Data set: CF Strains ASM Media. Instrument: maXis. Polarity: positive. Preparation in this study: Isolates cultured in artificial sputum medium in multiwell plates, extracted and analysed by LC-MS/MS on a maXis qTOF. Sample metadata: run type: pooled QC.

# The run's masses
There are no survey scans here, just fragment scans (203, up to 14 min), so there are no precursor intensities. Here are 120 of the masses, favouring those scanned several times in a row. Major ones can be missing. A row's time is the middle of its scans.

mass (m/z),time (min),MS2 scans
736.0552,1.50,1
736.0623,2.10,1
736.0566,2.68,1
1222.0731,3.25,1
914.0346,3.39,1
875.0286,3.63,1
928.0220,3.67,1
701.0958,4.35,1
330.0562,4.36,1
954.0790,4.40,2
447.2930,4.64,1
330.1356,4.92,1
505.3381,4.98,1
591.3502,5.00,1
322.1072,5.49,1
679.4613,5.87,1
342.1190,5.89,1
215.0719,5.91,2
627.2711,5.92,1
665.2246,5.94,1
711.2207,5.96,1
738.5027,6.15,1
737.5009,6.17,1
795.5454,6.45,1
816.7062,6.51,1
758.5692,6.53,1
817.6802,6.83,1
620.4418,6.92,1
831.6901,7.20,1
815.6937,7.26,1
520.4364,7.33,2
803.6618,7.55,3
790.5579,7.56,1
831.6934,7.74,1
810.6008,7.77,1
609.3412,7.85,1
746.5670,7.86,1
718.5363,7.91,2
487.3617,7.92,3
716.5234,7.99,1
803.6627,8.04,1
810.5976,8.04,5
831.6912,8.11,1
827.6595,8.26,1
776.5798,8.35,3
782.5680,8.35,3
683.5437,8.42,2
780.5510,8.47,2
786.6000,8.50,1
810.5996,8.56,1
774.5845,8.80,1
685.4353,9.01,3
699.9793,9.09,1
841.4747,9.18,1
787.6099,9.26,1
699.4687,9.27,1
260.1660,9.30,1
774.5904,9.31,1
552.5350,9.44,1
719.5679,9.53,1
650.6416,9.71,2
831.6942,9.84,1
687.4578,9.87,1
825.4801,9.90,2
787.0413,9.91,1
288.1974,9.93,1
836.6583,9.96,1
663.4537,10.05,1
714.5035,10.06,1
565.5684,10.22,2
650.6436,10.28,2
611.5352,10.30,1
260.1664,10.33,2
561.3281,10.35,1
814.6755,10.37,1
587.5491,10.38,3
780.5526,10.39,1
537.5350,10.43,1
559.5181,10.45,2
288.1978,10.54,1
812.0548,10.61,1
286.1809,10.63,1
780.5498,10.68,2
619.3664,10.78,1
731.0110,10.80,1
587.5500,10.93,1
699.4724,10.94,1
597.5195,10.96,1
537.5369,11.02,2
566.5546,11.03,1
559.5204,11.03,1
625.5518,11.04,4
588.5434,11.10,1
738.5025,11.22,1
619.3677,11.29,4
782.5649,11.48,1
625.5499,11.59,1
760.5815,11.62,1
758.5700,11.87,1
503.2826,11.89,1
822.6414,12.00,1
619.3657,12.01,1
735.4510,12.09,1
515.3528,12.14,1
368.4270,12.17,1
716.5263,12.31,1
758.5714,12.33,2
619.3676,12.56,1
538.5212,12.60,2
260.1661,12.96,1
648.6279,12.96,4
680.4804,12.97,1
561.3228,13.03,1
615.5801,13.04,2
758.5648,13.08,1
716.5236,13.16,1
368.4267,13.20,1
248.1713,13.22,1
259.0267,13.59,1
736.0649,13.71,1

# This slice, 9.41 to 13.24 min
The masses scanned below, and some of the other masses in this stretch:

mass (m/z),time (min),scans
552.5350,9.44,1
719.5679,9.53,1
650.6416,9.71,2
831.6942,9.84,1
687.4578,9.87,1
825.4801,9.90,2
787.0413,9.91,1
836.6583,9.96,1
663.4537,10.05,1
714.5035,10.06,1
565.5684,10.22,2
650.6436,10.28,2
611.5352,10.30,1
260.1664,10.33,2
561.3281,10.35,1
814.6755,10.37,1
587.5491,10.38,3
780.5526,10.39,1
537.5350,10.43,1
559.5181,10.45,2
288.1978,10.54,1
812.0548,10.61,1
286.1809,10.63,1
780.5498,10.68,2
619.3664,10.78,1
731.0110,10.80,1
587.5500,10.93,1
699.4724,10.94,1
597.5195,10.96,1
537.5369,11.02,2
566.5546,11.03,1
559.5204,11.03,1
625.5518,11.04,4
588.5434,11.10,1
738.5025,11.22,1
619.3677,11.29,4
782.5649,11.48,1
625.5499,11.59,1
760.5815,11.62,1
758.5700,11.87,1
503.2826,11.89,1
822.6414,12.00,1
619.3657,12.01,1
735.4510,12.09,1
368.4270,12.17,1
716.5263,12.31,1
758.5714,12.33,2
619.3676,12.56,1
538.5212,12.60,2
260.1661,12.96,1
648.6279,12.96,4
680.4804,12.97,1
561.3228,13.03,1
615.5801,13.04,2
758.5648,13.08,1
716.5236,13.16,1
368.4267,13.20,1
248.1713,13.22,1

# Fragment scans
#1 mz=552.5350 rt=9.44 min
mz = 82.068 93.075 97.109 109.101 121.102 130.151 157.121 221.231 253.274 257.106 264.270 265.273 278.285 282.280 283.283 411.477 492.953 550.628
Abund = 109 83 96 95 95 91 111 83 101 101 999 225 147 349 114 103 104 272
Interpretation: ceramide; Cer 18:1;O2/17:0; C35H69NO3; [M+H]+.
Annotated peaks: 282.280 = C18H36NO+; 278.285 = C19H36N+; 264.270 = C18H34N+; 121.102 = C9H13+; 109.101 = C8H13+

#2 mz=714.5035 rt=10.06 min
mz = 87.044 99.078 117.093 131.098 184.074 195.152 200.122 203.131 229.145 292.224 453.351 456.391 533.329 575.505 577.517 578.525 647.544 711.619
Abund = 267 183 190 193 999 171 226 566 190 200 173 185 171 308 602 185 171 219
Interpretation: Precursor ion composition C39H73NO8P+; no structure assigned.
Annotated peaks: 577.517 = C37H69O4+ loss of C2H4NO4P; 575.505 = C37H67O4+ loss of C2H6NO4P; 453.351 = C27H50O3P+; 229.145 = C12H21O4+; 87.044 = C4H7O2+

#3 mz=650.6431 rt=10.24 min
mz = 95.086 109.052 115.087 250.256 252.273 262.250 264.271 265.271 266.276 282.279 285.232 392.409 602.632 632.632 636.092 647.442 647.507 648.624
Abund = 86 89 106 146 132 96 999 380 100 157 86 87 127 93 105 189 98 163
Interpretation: Lipid: Cer 18:1;O2/24:0 (C42H83NO3, [M+H]+). Double-bond positions are not determined.
Annotated peaks: 632.632 = C42H82NO2+ loss of H2O; 282.279 = C18H36NO+; 264.271 = C18H34N+; 95.086 = C7H11+

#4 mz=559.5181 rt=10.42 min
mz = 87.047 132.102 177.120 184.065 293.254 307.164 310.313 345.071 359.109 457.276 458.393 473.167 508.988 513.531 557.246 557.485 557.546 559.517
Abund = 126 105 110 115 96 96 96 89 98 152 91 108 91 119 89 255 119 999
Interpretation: Best ion formula, uncertain: C34H68N2NaO2+. Another ion of the same compound would help confirm this.

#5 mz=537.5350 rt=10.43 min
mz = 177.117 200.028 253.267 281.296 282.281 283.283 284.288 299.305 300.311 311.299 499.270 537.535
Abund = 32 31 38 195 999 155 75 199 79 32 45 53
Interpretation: [M+H]+ of C34H68N2O2; a weak lead is N-[2-(hexadecanoylamino)ethyl]hexadecanamide, CCCCCCCCCCCCCCCC(=O)NCCNC(=O)CCCCCCCCCCCCCCC or something close to it. This scan alone may not settle the call.
Annotated peaks: 537.535 = C34H69N2O2+ precursor; 299.305 = C18H39N2O+; 282.281 = C18H36NO+; 281.296 = C18H37N2+

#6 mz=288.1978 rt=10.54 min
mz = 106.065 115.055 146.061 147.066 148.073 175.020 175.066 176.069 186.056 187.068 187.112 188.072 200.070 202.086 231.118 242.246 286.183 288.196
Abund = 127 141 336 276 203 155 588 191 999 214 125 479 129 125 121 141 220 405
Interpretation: Best ion formula, uncertain: C18H26NO2+. Much of the strong signal is not assigned to this ion.

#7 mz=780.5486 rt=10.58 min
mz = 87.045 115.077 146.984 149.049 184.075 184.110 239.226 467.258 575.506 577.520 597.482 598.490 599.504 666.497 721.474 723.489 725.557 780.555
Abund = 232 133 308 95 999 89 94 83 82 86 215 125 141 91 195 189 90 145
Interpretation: Best ion formula, uncertain: C44H79NO8P+.
Annotated peaks: 780.555 = C44H79NO8P+ precursor; 721.474 = C41H70O8P+ loss of C3H9N; 599.504 = C39H67O4+ loss of C5H12NO4P; 577.520 = C37H69O4+; 575.506 = C37H67O4+; 467.258 = C25H40O6P+; 184.110 = C6H19NO3P+; 184.075 = C12H10NO+; 146.984 = C4H4O4P+; 87.045 = C4H7O2+

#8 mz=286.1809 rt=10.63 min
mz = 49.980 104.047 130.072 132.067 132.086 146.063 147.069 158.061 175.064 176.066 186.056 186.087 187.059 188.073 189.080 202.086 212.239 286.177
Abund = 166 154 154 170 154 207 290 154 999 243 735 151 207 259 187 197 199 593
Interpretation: Candidate ion formulas, none certain: C18H24NO2+ 0.59. Top candidate: [M+H]+ of C18H23NO2. Under C18H24NO2+: assigned product ions: 202.086 C12H12NO2+, 186.056 C11H8NO2+, 158.061 C10H8NO+.

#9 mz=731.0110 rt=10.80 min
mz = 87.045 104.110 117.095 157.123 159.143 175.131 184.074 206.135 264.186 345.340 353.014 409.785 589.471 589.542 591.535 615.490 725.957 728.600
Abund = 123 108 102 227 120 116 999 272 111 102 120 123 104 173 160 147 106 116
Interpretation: Small ions: 157.123 C9H17O2+, 87.045 C4H7O2+.

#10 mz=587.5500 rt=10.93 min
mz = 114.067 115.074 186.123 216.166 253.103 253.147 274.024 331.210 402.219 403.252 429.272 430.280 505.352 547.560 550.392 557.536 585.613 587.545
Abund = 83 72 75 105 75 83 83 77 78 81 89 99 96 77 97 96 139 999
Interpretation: Best ion formula, uncertain: C36H72N2NaO2+. Another ion of the same compound would help confirm this.

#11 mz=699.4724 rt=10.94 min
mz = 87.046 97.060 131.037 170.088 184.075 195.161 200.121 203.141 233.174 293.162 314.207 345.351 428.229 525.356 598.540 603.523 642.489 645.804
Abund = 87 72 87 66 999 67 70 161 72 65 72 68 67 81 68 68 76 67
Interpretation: Best ion formula, uncertain: C37H68N2O8P+.
Annotated peaks: 345.351 = C25H45+; 314.207 = C13H33NO5P+; 293.162 = C12H26N2O4P+; 233.174 = C12H25O4+

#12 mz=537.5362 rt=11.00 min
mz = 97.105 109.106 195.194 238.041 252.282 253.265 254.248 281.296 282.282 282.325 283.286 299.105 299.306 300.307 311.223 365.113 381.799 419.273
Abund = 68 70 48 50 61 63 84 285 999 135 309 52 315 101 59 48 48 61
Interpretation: C34H69N2O2+; most likely C34H68N2O2 as [M+H]+. No structure assigned. Much of the strong signal is not assigned to this ion.

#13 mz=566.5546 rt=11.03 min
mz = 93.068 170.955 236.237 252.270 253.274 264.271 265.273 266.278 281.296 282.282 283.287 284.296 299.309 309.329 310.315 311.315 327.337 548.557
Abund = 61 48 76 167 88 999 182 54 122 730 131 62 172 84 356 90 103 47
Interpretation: Ion formula C36H72NO3+; adduct and structure open. This scan alone may not settle the call. Much of the strong signal is not assigned to this ion.

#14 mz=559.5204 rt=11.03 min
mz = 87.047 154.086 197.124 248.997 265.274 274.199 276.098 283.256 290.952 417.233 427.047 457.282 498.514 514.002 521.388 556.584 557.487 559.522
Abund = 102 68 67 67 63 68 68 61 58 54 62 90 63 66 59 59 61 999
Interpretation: Elutes with scan 12, and together they fit one molecule, C34H68N2O2, as [M+H]+ there and [M+Na]+ here. So this ion is probably C34H68N2NaO2+.

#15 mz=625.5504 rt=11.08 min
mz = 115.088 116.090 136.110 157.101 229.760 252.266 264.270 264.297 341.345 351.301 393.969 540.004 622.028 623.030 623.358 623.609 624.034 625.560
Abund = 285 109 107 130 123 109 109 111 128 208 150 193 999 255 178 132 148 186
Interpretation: Small ions: 157.101 C12H13+, 115.088 C5H11N2O+.

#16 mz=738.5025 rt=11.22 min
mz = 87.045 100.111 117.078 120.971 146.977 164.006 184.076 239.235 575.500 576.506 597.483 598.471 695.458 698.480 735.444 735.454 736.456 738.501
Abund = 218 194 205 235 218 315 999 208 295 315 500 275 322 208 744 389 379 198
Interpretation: Best ion formula, uncertain: C39H74NNaO8P+. This scan alone may not settle the call.
Annotated peaks: 738.501 = C39H74NNaO8P+ precursor; 695.458 = C37H69NaO8P+ loss of C2H5N; 597.483 = C37H66NaO4+ loss of C2H8NO4P; 184.076 = C12H10NO+; 100.111 = C6H14N+; 87.045 = C4H7O2+

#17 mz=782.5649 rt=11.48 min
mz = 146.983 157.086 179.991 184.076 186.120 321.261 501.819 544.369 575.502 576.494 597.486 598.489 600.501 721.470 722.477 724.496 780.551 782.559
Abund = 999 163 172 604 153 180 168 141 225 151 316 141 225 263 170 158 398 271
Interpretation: Best ion formula, uncertain: C42H82NNaO8P+. The call may need more than this one scan.
Annotated peaks: 782.559 = C42H82NNaO8P+ precursor; 321.261 = C17H37O5+; 184.076 = C12H10NO+; 157.086 = C8H13O3+

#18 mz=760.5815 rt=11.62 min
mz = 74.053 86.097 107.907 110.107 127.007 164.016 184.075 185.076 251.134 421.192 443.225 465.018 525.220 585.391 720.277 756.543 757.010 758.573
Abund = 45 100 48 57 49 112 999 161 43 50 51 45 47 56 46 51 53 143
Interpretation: [M+H]+ of PC 34:1, C42H82NO8P (rule-based lipid annotation).
Annotated peaks: 184.075 = C12H10NO+; 86.097 = C5H12N+

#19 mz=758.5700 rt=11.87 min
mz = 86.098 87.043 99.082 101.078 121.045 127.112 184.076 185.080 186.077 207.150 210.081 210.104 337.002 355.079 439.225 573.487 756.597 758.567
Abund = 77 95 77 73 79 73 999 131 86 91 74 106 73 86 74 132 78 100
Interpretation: C42H81NO8P+; most likely C42H80NO8P as [M+H]+. No structure assigned.
Annotated peaks: 758.567 = C42H81NO8P+ precursor; 573.487 = C37H65O4+; 186.077 = C8H12NO4+; 184.076 = C12H10NO+; 127.112 = C8H15O+; 99.082 = C6H11O+; 87.043 = C4H7O2+

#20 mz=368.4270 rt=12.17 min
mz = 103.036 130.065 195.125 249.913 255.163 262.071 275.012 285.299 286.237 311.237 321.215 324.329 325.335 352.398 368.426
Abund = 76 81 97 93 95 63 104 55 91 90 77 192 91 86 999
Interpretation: Best ion formula, uncertain: C25H54N+. This scan alone may not settle the call.

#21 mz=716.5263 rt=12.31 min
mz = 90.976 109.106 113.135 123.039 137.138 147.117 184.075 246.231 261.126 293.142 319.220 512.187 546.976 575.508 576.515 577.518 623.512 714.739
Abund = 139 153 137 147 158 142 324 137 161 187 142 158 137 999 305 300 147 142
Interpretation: Best ion formula, uncertain: C39H75NO8P+. Class: Glycerophospholipids.
Annotated peaks: 577.518 = C37H69O4+ loss of C2H6NO4P; 575.508 = C37H67O4+ loss of C2H8NO4P; 184.075 = C12H10NO+; 147.117 = C11H15+

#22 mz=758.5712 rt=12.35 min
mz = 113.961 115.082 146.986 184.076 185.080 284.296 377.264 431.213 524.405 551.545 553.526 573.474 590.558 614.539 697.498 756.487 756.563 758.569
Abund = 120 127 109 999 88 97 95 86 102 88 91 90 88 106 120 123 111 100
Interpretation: C42H81NO8P+; most likely C42H80NO8P as [M+H]+. No structure assigned. Class: Glycerophospholipids.
Annotated peaks: 758.569 = C42H81NO8P+ precursor; 524.405 = C27H59NO6P+; 284.296 = C18H38NO+; 184.076 = C12H10NO+

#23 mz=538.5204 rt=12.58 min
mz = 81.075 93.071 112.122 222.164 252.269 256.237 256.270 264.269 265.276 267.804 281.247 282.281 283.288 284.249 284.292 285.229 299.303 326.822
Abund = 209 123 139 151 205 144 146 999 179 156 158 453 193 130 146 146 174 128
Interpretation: The fragments point to ceramide: Cer 18:1;O2/16:0, C34H67NO3, [M+H]+.
Annotated peaks: 282.281 = C18H36NO+; 281.247 = C18H33O2+; 264.269 = C18H34N+; 252.269 = C17H34N+; 93.071 = C7H9+

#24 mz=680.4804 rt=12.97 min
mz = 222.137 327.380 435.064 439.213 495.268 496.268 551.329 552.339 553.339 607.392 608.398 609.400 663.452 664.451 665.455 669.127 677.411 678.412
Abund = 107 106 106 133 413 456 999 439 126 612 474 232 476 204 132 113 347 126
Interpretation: Best ion formula, uncertain: C42H67NO4P+.
Annotated peaks: 664.451 = C41H63NO4P+ loss of CH4; 663.452 = C42H64O4P+ loss of NH3; 607.392 = C38H56O4P+ loss of C4H11N; 551.329 = C34H48O4P+ loss of C8H19N; 495.268 = C30H40O4P+ loss of C12H27N

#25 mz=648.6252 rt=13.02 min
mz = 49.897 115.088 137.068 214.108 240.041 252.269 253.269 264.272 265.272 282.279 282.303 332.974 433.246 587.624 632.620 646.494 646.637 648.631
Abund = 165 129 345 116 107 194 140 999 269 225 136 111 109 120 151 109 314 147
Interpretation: Best ion formula, uncertain: C42H82NO3+. Much of the strong signal is not assigned to this ion.

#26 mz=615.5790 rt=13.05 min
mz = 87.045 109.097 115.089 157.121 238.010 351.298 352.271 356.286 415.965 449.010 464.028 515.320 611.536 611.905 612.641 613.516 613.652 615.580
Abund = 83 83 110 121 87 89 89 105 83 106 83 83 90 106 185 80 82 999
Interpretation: Best ion formula, uncertain: C38H76N2NaO2+. Another ion of the same compound would help confirm this.

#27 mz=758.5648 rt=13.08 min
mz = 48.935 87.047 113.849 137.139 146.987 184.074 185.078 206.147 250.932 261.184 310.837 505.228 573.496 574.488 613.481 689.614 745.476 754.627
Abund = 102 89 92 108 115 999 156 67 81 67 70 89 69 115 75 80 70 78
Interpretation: Best ion formula, uncertain: C42H81NO8P+.
Annotated peaks: 261.184 = C17H25O2+; 184.074 = C5H15NO4P+

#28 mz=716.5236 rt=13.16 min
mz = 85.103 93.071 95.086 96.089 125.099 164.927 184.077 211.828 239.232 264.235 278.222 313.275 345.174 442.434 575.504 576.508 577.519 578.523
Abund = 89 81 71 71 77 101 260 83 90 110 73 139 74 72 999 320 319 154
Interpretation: Ion formula C39H75NO8P+; adduct and structure open. Class: Glycerophospholipids.
Annotated peaks: 577.519 = C37H69O4+ loss of C2H6NO4P; 575.504 = C37H67O4+ loss of C2H8NO4P; 313.275 = C19H37O3+; 184.077 = C12H10NO+; 95.086 = C7H11+; 93.071 = C7H9+

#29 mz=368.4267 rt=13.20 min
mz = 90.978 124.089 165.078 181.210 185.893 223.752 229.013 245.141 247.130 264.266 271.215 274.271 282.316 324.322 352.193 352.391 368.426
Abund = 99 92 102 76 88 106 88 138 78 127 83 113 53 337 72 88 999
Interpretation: Best ion formula, uncertain: C25H54N+. This scan alone may not settle the call.

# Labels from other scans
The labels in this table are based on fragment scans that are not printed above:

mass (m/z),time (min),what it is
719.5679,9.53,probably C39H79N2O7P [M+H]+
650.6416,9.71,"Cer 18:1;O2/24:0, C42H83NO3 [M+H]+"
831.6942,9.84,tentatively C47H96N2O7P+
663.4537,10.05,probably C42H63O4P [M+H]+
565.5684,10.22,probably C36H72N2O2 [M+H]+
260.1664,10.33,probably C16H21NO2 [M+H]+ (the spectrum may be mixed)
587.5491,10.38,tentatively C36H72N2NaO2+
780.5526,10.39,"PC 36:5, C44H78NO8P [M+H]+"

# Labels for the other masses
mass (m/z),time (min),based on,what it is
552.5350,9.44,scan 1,"Cer 18:1;O2/17:0, C35H69NO3 [M+H]+"
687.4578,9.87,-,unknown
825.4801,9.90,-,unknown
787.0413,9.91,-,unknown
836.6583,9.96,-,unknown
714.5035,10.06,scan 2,C39H73NO8P+
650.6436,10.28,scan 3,"Cer 18:1;O2/24:0, C42H83NO3 [M+H]+"
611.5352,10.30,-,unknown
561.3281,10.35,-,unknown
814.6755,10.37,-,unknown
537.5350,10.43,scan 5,"tentatively N-[2-(hexadecanoylamino)ethyl]hexadecanamide or an isomer, C34H68N2O2 [M+H]+, usually a lab contaminant"
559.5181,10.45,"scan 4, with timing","probably [M+Na]+ of the molecule that gives 537.5350 (tentatively N-[2-(hexadecanoylamino)ethyl]hexadecanamide or an isomer), usually a lab contaminant"
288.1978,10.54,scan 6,tentatively C18H26NO2+ (the spectrum may be mixed)
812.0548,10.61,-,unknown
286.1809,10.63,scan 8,unknown
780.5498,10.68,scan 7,tentatively C44H79NO8P+
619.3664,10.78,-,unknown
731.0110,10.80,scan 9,unknown
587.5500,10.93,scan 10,tentatively C36H72N2NaO2+
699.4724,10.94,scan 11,tentatively C37H68N2O8P+
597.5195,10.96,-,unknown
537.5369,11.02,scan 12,probably C34H68N2O2 [M+H]+ (the spectrum may be mixed)
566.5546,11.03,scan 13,probably C36H72NO3+ (the spectrum may be mixed)
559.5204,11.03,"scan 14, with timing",probably [M+Na]+ of the molecule that gives 537.5369 (C34H68N2O2)
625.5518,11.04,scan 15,unknown
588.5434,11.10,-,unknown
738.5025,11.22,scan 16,tentatively C39H74NNaO8P+
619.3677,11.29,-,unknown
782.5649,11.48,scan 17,tentatively C42H82NNaO8P+
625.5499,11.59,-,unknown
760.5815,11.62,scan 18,"PC 34:1, C42H82NO8P [M+H]+"
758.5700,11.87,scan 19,probably C42H80NO8P [M+H]+
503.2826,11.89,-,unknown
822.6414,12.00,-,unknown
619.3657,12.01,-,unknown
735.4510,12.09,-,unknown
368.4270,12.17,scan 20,tentatively C25H54N+
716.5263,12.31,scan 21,tentatively C39H75NO8P+
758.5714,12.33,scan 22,probably C42H80NO8P [M+H]+
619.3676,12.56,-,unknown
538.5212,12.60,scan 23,"Cer 18:1;O2/16:0, C34H67NO3 [M+H]+"
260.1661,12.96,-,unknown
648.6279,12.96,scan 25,tentatively C42H82NO3+ (the spectrum may be mixed)
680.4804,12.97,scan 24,tentatively C42H67NO4P+
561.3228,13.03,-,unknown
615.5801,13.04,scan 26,tentatively C38H76N2NaO2+
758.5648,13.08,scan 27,tentatively C42H81NO8P+
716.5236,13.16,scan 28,C39H75NO8P+
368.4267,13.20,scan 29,tentatively C25H54N+
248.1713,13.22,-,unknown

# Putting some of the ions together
- At 10.43 min, 2 masses probably come from one molecule, tentatively N-[2-(hexadecanoylamino)ethyl]hexadecanamide or an isomer (C34H68N2O2), usually a lab contaminant: 537.5350 [M+H]+ and 559.5181 [M+Na]+.
- At 11.02 min, 2 masses probably come from one molecule, C34H68N2O2: 537.5369 [M+H]+ and 559.5204 [M+Na]+.